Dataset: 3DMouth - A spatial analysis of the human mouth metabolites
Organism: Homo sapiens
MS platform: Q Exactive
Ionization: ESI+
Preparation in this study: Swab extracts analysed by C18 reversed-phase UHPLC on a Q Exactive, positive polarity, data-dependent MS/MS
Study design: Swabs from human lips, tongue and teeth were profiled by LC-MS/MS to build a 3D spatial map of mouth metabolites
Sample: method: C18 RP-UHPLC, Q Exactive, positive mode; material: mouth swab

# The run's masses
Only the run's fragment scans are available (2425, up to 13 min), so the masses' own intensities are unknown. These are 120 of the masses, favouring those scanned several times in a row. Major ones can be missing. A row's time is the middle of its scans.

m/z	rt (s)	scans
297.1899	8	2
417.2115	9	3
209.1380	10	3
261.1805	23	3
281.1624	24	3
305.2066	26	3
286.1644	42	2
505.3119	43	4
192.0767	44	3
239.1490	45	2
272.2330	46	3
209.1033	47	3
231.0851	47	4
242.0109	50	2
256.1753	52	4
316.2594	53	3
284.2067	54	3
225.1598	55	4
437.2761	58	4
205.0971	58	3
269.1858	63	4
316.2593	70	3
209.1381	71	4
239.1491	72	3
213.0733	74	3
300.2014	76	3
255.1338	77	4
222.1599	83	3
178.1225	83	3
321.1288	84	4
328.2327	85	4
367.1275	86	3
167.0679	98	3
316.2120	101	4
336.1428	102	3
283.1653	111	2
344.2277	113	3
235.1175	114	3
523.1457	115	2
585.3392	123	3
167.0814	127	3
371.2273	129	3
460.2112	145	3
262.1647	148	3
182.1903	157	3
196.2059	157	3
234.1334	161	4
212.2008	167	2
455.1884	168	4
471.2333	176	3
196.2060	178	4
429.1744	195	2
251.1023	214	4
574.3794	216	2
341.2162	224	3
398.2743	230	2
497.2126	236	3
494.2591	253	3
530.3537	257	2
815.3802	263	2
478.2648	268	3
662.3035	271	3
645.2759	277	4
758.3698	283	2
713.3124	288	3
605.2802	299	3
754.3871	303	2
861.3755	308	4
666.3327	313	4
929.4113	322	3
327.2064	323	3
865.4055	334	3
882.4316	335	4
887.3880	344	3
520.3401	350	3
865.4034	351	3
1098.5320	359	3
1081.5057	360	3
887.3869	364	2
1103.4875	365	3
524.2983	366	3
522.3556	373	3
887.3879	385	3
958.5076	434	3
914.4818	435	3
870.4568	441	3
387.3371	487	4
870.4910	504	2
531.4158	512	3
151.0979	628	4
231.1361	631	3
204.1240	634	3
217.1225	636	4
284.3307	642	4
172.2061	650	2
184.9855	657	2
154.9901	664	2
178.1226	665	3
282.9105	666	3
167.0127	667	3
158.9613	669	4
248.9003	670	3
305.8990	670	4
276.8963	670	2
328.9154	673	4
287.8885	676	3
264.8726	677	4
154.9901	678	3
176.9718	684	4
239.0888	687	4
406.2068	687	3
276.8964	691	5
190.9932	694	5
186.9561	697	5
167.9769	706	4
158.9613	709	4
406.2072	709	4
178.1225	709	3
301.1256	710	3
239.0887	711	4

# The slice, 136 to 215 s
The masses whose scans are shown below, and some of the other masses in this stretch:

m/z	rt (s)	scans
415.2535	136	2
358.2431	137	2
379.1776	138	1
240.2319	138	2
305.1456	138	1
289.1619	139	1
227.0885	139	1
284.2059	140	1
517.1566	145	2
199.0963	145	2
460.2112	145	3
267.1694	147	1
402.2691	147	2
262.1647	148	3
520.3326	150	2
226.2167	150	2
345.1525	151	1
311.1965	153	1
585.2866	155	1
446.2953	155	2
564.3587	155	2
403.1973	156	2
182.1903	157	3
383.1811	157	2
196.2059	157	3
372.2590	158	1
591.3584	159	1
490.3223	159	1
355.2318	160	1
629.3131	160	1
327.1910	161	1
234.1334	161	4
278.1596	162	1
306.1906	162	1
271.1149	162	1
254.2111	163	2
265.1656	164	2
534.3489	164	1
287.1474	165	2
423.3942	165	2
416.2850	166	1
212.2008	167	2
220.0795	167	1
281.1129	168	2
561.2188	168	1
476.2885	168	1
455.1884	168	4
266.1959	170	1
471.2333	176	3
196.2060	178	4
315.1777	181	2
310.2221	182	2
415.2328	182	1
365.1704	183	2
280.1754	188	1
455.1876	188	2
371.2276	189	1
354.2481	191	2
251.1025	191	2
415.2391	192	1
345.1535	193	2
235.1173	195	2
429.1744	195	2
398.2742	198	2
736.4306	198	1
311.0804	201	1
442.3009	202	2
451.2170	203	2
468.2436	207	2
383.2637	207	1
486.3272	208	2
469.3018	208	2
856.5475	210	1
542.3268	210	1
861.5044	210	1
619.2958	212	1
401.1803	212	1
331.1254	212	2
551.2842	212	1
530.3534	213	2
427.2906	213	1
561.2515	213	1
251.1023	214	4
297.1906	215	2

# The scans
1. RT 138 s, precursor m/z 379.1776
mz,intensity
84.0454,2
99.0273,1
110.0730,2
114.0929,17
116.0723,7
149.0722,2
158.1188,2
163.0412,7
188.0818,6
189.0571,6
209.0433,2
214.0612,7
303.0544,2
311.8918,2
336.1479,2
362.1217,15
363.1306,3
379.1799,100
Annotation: Low-mass fragments fit 158.1188 C8H16NO2+, 84.0454 C4H6NO+. No confident formula. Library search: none.

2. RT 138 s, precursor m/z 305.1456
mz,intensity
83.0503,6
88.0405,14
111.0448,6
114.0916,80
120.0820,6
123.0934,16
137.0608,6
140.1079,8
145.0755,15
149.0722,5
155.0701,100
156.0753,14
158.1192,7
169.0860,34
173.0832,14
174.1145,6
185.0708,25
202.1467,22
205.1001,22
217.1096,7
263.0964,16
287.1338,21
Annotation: Low-mass fragments fit 140.1079 C8H14NO+, 120.0820 C8H10N+, 88.0405 C3H6NO2+, 83.0503 C5H7O+. No confident formula. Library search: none.

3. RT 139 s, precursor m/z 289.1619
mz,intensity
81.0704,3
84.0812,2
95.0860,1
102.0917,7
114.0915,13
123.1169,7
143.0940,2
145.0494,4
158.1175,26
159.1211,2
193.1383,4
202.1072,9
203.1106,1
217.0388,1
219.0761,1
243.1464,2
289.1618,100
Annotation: Best ion formula, uncertain: C12H26NaO6+. This ion alone may not settle the call.

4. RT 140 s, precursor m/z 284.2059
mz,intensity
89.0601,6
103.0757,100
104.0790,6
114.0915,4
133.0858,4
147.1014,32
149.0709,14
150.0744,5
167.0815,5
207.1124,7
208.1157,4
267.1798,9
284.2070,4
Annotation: [M+NH4]+ of C12H26O6, probably 2,5,8,11,14,17-Hexaoxaoctadecane, COCCOCCOCCOCCOCCOC.
Candidates for C12H26O6 [M+NH4]+, with the chance of each:
  2,5,8,11,14,17-Hexaoxaoctadecane, COCCOCCOCCOCCOCCOC: 0.81
  something else: 0.19
Peak assignments:
  89.0601 C4H9O2+ (*COCCOC)
  103.0757 C5H11O2+ (*CCOCCOC)
  133.0858 C6H13O3+ (*COCCOCCOC)
  147.1014 C7H15O3+ (*CCOCCOCCOC)
  267.1798 C12H27O6+ loss of NH3
  284.2070 precursor

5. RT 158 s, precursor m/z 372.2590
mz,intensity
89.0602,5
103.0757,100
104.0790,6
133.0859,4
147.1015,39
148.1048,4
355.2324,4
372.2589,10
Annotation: [M+NH4]+ of C16H34O8, probably COCCOCCOCCOCCOCCOCCOCCOC. Likely class: Organooxygen compounds.
Candidates for C16H34O8 [M+NH4]+, with the chance of each:
  COCCOCCOCCOCCOCCOCCOCCOC: 0.80
  something else: 0.20
Peak assignments:
  89.0602 C4H9O2+ (*COCCOC)
  103.0757 C5H11O2+ (*CCOCCOC)
  133.0859 C6H13O3+ (*COCCOCCOC)
  147.1015 C7H15O3+ (*CCOCCOCCOC)
  355.2324 C16H35O8+ loss of NH3
  372.2589 precursor

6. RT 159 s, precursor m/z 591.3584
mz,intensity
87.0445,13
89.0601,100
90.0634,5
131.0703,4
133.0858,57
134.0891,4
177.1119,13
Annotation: [M+H]+ of HO-PEG13-OH (C26H54O14); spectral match. OCCOCCOCCOCCOCCOCCOCCOCCOCCOCCOCCOCCOCCO.
Peak assignments:
  87.0445 C4H7O2+
  89.0601 C4H9O2+ (*CCOCCO)
  131.0703 C6H11O3+
  133.0858 C6H13O3+ (*CCOCCOCCO)
  177.1119 C8H17O4+ (*CCOCCOCCOCCO)

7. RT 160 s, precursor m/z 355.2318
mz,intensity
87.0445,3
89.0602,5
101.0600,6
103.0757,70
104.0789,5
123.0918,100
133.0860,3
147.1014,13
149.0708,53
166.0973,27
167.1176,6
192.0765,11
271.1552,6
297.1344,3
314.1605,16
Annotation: Appears at about the same time as scan 5, and the two masses fit one molecule, C16H34O8, as [M+NH4]+ there and [M+H]+ here. The ion is then C16H35O8+.

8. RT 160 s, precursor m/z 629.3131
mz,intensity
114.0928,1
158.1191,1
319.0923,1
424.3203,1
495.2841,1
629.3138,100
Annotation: Elutes with scan 6, and the two masses fit one molecule, C26H54O14, as [M+H]+ there and [M+K]+ here. So this ion is probably C26H54KO14+.

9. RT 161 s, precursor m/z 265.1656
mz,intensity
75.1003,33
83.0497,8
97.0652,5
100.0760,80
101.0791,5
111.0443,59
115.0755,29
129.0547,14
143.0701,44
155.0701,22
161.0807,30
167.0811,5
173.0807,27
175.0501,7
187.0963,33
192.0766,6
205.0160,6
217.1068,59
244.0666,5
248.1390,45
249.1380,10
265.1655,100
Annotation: Best ion formula, uncertain: C13H21N4O2+.
Peak assignments:
  83.0497 C5H7O+ loss of C8H14N4O
  97.0652 C6H9O+ loss of C7H12N4O
  100.0760 C5H10NO+ loss of C8H11N3O
  111.0443 C6H7O2+ loss of C7H14N4
  115.0755 C6H11O2+ loss of C7H10N4
  167.0811 C8H11N2O2+ loss of C5H10N2
  192.0766 C9H10N3O2+ loss of C4H11N
  248.1390 C13H18N3O2+ loss of NH3
  265.1655 precursor

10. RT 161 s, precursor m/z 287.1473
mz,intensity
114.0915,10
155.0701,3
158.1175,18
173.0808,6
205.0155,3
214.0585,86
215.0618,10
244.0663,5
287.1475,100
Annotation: Best ion formula, uncertain: C13H20N4NaO2+. This ion alone may not settle the call.
Peak assignments:
  114.0915 C6H12NO+ loss of C7H8N3NaO
  158.1175 C8H16NO2+ loss of C5H4N3Na
  173.0808 C7H10N4Na+ loss of C6H10O2
  214.0585 C9H9N3NaO2+ loss of C4H11N
  287.1475 precursor

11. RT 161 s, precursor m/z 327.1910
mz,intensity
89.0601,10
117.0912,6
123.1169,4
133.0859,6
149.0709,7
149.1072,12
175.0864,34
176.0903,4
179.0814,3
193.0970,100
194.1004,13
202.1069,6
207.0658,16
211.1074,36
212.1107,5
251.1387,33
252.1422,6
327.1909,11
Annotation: Low-mass fragments fit 149.1072 C9H13N2+, 89.0601 C4H9O2+. Ranked ion formulas (unconfirmed): C16H27N2O5+, score 0.34. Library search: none.

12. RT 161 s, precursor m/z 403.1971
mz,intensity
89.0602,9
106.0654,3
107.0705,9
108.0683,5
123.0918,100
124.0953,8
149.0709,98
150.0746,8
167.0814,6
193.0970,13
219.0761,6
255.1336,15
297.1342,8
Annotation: Low-mass fragments fit 123.0918 C7H11N2+, 107.0705 C4H11O3+, 89.0602 C4H9O2+. Ranked ion formulas (unconfirmed): C20H27N4O5+, score 0.25. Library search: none.

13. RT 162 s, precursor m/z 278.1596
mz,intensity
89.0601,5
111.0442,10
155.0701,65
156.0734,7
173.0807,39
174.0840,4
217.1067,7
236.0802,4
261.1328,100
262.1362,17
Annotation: Tentatively 1,4,7,10-tetraoxacyclohexadecane-11,16-dione, O=C1CCCCC(=O)OCCOCCOCCO1 (C12H20O6, [M+NH4]+).
Candidates for C12H20O6 [M+NH4]+, with the chance of each:
  1,4,7,10-tetraoxacyclohexadecane-11,16-dione, O=C1CCCCC(=O)OCCOCCOCCO1: 0.61
  something else: 0.39
Peak assignments:
  89.0601 C4H9O2+ loss of C8H15NO4
  111.0442 C6H7O2+
  173.0807 C8H13O4+ loss of C4H11NO2
  217.1067 C10H17O5+ loss of C2H7NO
  261.1328 C12H21O6+ loss of NH3

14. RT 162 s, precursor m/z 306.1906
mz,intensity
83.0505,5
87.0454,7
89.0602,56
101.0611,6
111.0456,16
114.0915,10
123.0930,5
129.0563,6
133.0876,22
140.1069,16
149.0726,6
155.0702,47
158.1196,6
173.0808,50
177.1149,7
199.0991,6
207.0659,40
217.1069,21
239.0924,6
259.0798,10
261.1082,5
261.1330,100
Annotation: Best ion formula, uncertain: C14H28NO6+. This scan alone may not settle the call.
Peak assignments:
  89.0602 C4H9O2+
  173.0808 C8H13O4+ loss of C6H15NO2
  217.1069 C10H17O5+ loss of C4H11NO
  261.1330 C12H21O6+ loss of C2H7N

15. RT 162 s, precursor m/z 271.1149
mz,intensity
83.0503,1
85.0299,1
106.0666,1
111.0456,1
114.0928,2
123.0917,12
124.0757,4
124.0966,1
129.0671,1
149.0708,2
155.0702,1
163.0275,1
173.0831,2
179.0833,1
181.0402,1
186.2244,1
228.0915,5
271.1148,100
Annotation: Composition C11H20NaO6+; not identified further. This ion alone may not settle the call.

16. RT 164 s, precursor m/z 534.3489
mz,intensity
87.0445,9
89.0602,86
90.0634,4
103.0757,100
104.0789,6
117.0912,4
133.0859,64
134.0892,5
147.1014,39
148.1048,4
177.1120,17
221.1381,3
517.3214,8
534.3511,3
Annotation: [M+NH4]+ of C23H48O12, probably COCCOCCOCCOCCOCCOCCOCCOCCOCCOCCOCCO. Likely class: Organooxygen compounds.
Candidates for C23H48O12 [M+NH4]+, with the chance of each:
  COCCOCCOCCOCCOCCOCCOCCOCCOCCOCCOCCO: 0.77
  something else: 0.23
Peak assignments:
  87.0445 C4H7O2+
  89.0602 C4H9O2+
  103.0757 C5H11O2+ (*CCOCCOC)
  133.0859 C6H13O3+
  147.1014 C7H15O3+ (*CCOCCOCCOC)
  177.1120 C8H17O4+
  517.3214 C23H49O12+ loss of NH3
  534.3511 precursor

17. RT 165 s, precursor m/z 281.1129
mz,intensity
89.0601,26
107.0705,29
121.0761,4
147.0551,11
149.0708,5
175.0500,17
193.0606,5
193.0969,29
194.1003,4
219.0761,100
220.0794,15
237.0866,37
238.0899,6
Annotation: Ranked ion formulas (unconfirmed): C13H17N2O5+, score 0.85. The first would be C13H16N2O5 as [M+H]+. Assuming C13H17N2O5+: assigned product ions: 237.0866 C11H13N2O4+, 219.0761 C11H11N2O3+, 193.0969 C10H13N2O2+, 193.0606 C9H9N2O3+, 175.0500 C9H7N2O2+, 149.0708 C8H9N2O+, 147.0551 C8H7N2O+, 107.0705 C4H11O3+, 89.0601 C4H9O2+. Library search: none.

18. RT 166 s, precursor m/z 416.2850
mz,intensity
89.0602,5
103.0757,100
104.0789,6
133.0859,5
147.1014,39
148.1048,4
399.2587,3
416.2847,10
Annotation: [M+NH4]+ of C18H38O9, probably COCCOCCOCCOCCOCCOCCOCCOCCOC. Likely class: Organooxygen compounds.
Candidates for C18H38O9 [M+NH4]+, with the chance of each:
  COCCOCCOCCOCCOCCOCCOCCOCCOC: 0.79
  something else: 0.21
Peak assignments:
  89.0602 C4H9O2+ (*COCCOC)
  103.0757 C5H11O2+ (*CCOCCOC)
  133.0859 C6H13O3+ (*COCCOCCOC)
  147.1014 C7H15O3+ (*CCOCCOCCOC)
  416.2847 precursor

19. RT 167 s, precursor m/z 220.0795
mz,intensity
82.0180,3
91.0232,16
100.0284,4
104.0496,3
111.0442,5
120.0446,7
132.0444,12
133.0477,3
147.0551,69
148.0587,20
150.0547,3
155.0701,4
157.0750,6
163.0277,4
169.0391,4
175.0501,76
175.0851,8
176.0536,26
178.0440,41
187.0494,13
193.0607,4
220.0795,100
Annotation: Composition C11H11N2O3+; not identified further. The selected precursor is its M+1 isotope peak.

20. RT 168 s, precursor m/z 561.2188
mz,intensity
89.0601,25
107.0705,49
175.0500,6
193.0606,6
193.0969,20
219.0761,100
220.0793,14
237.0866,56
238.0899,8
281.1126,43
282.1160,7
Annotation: Low-mass fragments fit 107.0705 C4H11O3+, 89.0601 C4H9O2+. Often a marker: 89.0601 (polyethylene glycol unit); isomers are possible. No confident formula. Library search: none.

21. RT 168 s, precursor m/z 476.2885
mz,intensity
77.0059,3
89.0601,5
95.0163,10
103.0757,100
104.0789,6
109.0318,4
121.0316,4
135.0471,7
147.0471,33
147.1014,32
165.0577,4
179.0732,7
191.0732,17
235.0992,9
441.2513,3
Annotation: Best ion formula, uncertain: C20H46NO9S+.
Peak assignments:
  89.0601 C4H9O2+
  95.0163 C2H7O2S+
  103.0757 C5H11O2+
  135.0471 C5H11O2S+
  147.0471 C6H11O2S+
  147.1014 C7H15O3+
  235.0992 C10H19O4S+

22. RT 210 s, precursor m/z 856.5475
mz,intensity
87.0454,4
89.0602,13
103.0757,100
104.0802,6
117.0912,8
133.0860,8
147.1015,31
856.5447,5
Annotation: Tentatively COCCOCCOCCOCCOCCOCCOCCOCCOCCOCCOCCOCCOCCOCCOCCOCCOCCOCCOC (C38H78O19, [M+NH4]+). Likely class: Organooxygen compounds.
Candidates for C38H78O19 [M+NH4]+, with the chance of each:
  COCCOCCOCCOCCOCCOCCOCCOCCOCCOCCOCCOCCOCCOCCOCCOCCOCCOCCOC: 0.66
  something else: 0.34
Peak assignments:
  89.0602 C4H9O2+
  103.0757 C5H11O2+
  117.0912 C6H13O2+
  133.0860 C6H13O3+
  147.1015 C7H15O3+
  856.5447 precursor

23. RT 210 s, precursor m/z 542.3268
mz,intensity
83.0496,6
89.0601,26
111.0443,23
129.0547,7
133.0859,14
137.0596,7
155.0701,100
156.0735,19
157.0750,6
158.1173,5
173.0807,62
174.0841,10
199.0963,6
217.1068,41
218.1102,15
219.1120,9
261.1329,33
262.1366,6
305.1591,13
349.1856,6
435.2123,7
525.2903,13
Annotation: Best ion formula, uncertain: C28H49NO7P+. This spectrum alone may not be enough to confirm it.
Peak assignments:
  83.0496 C5H7O+
  111.0443 C6H7O2+
  129.0547 C6H9O3+
  137.0596 C8H9O2+
  158.1173 C8H16NO2+
  173.0807 C8H13O4+
  199.0963 C10H15O4+

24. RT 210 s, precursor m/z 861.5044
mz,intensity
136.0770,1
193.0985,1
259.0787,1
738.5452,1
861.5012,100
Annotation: Appears at about the same time as scan 22, and the two masses fit one molecule, C38H78O19, as [M+NH4]+ there and [M+Na]+ here. So this ion is probably C38H78NaO19+.

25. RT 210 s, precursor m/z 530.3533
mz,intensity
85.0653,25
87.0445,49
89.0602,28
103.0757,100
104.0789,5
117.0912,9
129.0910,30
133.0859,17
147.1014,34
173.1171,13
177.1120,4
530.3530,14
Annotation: Tentatively C=CCOCCOCCOCCOCCOCCOCCOCCOCCOCCOCCOC (C24H48O11, [M+NH4]+). Likely class: Organooxygen compounds.
Candidates for C24H48O11 [M+NH4]+, with the chance of each:
  C=CCOCCOCCOCCOCCOCCOCCOCCOCCOCCOCCOC: 0.53
  C=COCCCOCCOCCOCCOCCOCCOCCOCCOCCOCCOC: 0.03
  something else: 0.44
Peak assignments:
  85.0653 C5H9O+
  87.0445 C4H7O2+
  89.0602 C4H9O2+
  103.0757 C5H11O2+
  117.0912 C6H13O2+
  129.0910 C7H13O2+
  133.0859 C6H13O3+
  147.1014 C7H15O3+
  173.1171 C9H17O3+
  177.1120 C8H17O4+
  530.3530 precursor

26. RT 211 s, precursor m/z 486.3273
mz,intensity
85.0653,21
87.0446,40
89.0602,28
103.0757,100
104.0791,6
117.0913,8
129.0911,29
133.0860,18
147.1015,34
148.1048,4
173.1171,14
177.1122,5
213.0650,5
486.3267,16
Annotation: Tentatively C=CCOCCOCCOCCOCCOCCOCCOCCOCCOCCOC (C22H44O10, [M+NH4]+). Likely class: Organooxygen compounds.
Candidates for C22H44O10 [M+NH4]+, with the chance of each:
  C=CCOCCOCCOCCOCCOCCOCCOCCOCCOCCOC: 0.61
  something else: 0.39
Peak assignments:
  85.0653 C5H9O+
  87.0446 C4H7O2+
  89.0602 C4H9O2+
  103.0757 C5H11O2+
  117.0913 C6H13O2+
  129.0911 C7H13O2+
  133.0860 C6H13O3+
  147.1015 C7H15O3+
  173.1171 C9H17O3+
  177.1122 C8H17O4+
  486.3267 precursor

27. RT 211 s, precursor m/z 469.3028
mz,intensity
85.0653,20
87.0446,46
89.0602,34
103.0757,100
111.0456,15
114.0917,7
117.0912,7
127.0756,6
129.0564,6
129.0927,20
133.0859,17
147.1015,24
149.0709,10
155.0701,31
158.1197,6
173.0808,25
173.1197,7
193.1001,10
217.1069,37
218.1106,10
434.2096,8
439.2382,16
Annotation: Appears at about the same time as scan 26, and the two masses fit one molecule, C22H44O10, as [M+NH4]+ there and [M+H]+ here. So this ion is probably C22H45O10+.
Peak assignments:
  85.0653 C5H9O+
  87.0446 C4H7O2+
  89.0602 C4H9O2+
  103.0757 C5H11O2+
  117.0912 C6H13O2+
  127.0756 C7H11O2+
  133.0859 C6H13O3+
  147.1015 C7H15O3+
  173.0808 C8H13O4+
  217.1069 C10H17O5+

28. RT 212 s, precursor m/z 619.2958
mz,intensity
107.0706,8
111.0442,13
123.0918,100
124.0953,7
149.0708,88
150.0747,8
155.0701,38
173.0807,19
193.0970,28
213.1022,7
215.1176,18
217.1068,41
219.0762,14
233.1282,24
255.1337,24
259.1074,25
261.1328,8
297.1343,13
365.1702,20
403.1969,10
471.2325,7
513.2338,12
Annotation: Low-mass fragments fit 123.0918 C7H11N2+, 107.0706 C4H11O3+. No confident formula. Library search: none.

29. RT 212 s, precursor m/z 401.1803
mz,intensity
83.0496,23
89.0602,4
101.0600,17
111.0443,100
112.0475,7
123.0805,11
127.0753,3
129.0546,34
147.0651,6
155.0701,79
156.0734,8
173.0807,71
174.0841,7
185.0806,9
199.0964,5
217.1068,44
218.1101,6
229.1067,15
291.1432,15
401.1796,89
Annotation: Likely magnesium adduct ion: MgC13H33N2O8S+.

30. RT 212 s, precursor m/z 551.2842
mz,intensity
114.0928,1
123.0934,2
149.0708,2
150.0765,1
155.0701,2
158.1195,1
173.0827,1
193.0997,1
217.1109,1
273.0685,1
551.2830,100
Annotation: Appears at about the same time as scan 25, and the two masses fit one molecule, C24H48O11, as [M+NH4]+ there and [M+K]+ here. So this ion is probably C24H48KO11+.

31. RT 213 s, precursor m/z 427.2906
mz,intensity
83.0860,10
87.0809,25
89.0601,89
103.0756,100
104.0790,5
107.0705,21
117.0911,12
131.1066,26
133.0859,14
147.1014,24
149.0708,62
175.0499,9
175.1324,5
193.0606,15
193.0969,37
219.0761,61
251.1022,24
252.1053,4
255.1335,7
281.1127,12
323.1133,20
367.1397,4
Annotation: Best ion formula, uncertain: C20H43O9+.
Peak assignments:
  83.0860 C6H11+
  87.0809 C5H11O+
  89.0601 C4H9O2+
  103.0756 C5H11O2+
  107.0705 C4H11O3+
  117.0911 C6H13O2+
  131.1066 C7H15O2+
  133.0859 C6H13O3+
  147.1014 C7H15O3+
  175.1324 C9H19O3+

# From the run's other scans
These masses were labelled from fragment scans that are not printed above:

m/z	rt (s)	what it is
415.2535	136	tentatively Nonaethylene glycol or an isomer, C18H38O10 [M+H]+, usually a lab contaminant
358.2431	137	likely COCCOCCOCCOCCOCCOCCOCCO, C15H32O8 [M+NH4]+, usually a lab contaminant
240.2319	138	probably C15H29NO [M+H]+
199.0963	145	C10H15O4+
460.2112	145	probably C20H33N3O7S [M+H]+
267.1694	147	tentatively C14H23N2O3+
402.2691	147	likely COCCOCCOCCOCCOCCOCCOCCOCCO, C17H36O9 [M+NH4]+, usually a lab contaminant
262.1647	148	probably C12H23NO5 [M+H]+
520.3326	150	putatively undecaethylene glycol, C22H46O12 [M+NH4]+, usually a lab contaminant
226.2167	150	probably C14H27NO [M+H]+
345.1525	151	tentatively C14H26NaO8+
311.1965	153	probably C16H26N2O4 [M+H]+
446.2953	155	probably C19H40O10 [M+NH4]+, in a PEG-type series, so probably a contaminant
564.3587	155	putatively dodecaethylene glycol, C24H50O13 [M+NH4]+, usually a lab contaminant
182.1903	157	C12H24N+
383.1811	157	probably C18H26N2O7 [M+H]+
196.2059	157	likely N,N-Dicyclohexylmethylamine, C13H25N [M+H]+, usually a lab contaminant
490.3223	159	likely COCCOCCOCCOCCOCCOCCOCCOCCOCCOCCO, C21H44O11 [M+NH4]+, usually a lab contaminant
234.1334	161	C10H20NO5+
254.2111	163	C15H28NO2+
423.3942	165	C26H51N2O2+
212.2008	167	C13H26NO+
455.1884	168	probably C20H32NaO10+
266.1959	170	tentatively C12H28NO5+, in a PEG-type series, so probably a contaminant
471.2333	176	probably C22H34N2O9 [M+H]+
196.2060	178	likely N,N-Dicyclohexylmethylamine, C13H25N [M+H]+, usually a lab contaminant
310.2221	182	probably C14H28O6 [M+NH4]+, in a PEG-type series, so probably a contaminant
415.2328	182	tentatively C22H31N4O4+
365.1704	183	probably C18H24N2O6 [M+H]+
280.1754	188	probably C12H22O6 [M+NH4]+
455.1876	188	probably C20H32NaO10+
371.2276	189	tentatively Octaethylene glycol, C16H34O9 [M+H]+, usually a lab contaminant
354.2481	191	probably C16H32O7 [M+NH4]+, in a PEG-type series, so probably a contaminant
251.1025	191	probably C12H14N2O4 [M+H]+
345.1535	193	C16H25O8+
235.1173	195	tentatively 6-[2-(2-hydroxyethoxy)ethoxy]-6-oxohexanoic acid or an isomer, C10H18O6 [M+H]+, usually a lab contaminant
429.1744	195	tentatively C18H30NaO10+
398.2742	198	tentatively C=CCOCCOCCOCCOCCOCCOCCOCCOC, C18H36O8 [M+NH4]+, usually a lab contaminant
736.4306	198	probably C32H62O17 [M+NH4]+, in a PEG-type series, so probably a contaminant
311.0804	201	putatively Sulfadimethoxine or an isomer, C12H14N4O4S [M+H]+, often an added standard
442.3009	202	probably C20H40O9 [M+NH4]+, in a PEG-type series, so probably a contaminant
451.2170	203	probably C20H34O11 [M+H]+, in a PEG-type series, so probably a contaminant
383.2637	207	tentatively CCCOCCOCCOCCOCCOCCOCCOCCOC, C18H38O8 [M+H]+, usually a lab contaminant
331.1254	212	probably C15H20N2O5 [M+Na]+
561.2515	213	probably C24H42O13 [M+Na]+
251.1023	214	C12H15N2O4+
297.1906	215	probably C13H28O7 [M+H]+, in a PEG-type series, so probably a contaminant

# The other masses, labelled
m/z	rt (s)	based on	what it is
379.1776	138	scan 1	unknown
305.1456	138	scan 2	unknown
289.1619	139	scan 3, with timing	probably [M+Na]+ of the molecule that gives 284.2059 (likely 2,5,8,11,14,17-Hexaoxaoctadecane), usually a lab contaminant
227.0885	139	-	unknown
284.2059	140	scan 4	likely 2,5,8,11,14,17-Hexaoxaoctadecane, C12H26O6 [M+NH4]+, usually a lab contaminant
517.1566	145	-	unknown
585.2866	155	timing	probably [M+K]+ of the molecule that gives 564.3587 (putatively dodecaethylene glycol), usually a lab contaminant
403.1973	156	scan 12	unknown
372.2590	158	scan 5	likely COCCOCCOCCOCCOCCOCCOCCOC, C16H34O8 [M+NH4]+, usually a lab contaminant
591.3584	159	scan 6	putatively HO-PEG13-OH, C26H54O14 [M+H]+, usually a lab contaminant
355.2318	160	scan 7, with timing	probably [M+H]+ of the molecule that gives 372.2590 (likely COCCOCCOCCOCCOCCOCCOCCOC), usually a lab contaminant
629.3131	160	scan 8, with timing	probably [M+K]+ of the molecule that gives 591.3584 (putatively HO-PEG13-OH), usually a lab contaminant
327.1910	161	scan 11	unknown
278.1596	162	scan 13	tentatively 1,4,7,10-tetraoxacyclohexadecane-11,16-dione, C12H20O6 [M+NH4]+, usually a lab contaminant
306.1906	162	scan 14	tentatively C14H28NO6+
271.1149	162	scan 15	probably C11H20NaO6+
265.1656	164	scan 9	tentatively C13H21N4O2+
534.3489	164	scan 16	likely COCCOCCOCCOCCOCCOCCOCCOCCOCCOCCOCCO, C23H48O12 [M+NH4]+, usually a lab contaminant
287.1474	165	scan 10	tentatively C13H20N4NaO2+
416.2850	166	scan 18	likely COCCOCCOCCOCCOCCOCCOCCOCCOC, C18H38O9 [M+NH4]+, usually a lab contaminant
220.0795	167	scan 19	perhaps an isotope peak of C11H11N2O3+
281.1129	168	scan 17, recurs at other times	unknown (perhaps background, or a peak's tail)
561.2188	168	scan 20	unknown
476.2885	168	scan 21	tentatively C20H46NO9S+, in a PEG-type series, so probably a contaminant
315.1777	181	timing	probably [M+Na]+ of the molecule that gives 310.2221 (C14H28O6), in a PEG-type series, so probably a contaminant
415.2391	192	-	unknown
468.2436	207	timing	probably [M+NH4]+ of the molecule that gives 451.2170 (C20H34O11), in a PEG-type series, so probably a contaminant
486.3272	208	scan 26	tentatively C=CCOCCOCCOCCOCCOCCOCCOCCOCCOCCOC, C22H44O10 [M+NH4]+, usually a lab contaminant
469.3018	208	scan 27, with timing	probably [M+H]+ of the molecule that gives 486.3272 (tentatively C=CCOCCOCCOCCOCCOCCOCCOCCOCCOCCOC), usually a lab contaminant
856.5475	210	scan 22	tentatively COCCOCCOCCOCCOCCOCCOCCOCCOCCOCCOCCOCCOCCOCCOCCOCCOCCOCCOC, C38H78O19 [M+NH4]+, usually a lab contaminant
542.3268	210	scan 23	tentatively C28H49NO7P+
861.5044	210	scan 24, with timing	probably [M+Na]+ of the molecule that gives 856.5475 (C38H78O19), usually a lab contaminant
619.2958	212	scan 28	unknown
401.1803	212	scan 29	probably a magnesium adduct ion
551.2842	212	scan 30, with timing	probably [M+K]+ of the molecule that gives 530.3534 (tentatively C=CCOCCOCCOCCOCCOCCOCCOCCOCCOCCOCCOC), usually a lab contaminant
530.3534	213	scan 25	tentatively C=CCOCCOCCOCCOCCOCCOCCOCCOCCOCCOCCOC, C24H48O11 [M+NH4]+, usually a lab contaminant
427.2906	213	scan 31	tentatively C20H43O9+, in a PEG-type series, so probably a contaminant

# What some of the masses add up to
- At 140 s, 2 masses probably come from one molecule, likely 2,5,8,11,14,17-Hexaoxaoctadecane (C12H26O6), usually a lab contaminant: 284.2059 [M+NH4]+ and 289.1619 [M+Na]+.
- At 155 s, 2 masses probably come from one molecule, putatively dodecaethylene glycol (C24H50O13), usually a lab contaminant: 564.3587 [M+NH4]+ and 585.2866 [M+K]+.
- At 158 s, 2 masses probably come from one molecule, likely COCCOCCOCCOCCOCCOCCOCCOC (C16H34O8), usually a lab contaminant: 372.2590 [M+NH4]+ and 355.2318 [M+H]+.
- At 159 s, 2 masses probably come from one molecule, putatively HO-PEG13-OH (C26H54O14), usually a lab contaminant: 591.3584 [M+H]+ and 629.3131 [M+K]+.
- At 182 s, 2 masses probably come from one molecule, C14H28O6, in a PEG-type series, so probably a contaminant: 310.2221 [M+NH4]+ and 315.1777 [M+Na]+.
- At 203 s, 2 masses probably come from one molecule, C20H34O11, in a PEG-type series, so probably a contaminant: 451.2170 [M+H]+ and 468.2436 [M+NH4]+.
- At 208 s, 2 masses probably come from one molecule, tentatively C=CCOCCOCCOCCOCCOCCOCCOCCOCCOCCOC (C22H44O10), usually a lab contaminant: 486.3272 [M+NH4]+ and 469.3018 [M+H]+.
- At 210 s, 2 masses probably come from one molecule, tentatively COCCOCCOCCOCCOCCOCCOCCOCCOCCOCCOCCOCCOCCOCCOCCOCCOCCOCCOC (C38H78O19), usually a lab contaminant: 856.5475 [M+NH4]+ and 861.5044 [M+Na]+.
- At 213 s, 2 masses probably come from one molecule, tentatively C=CCOCCOCCOCCOCCOCCOCCOCCOCCOCCOCCOC (C24H48O11), usually a lab contaminant: 530.3534 [M+NH4]+ and 551.2842 [M+K]+.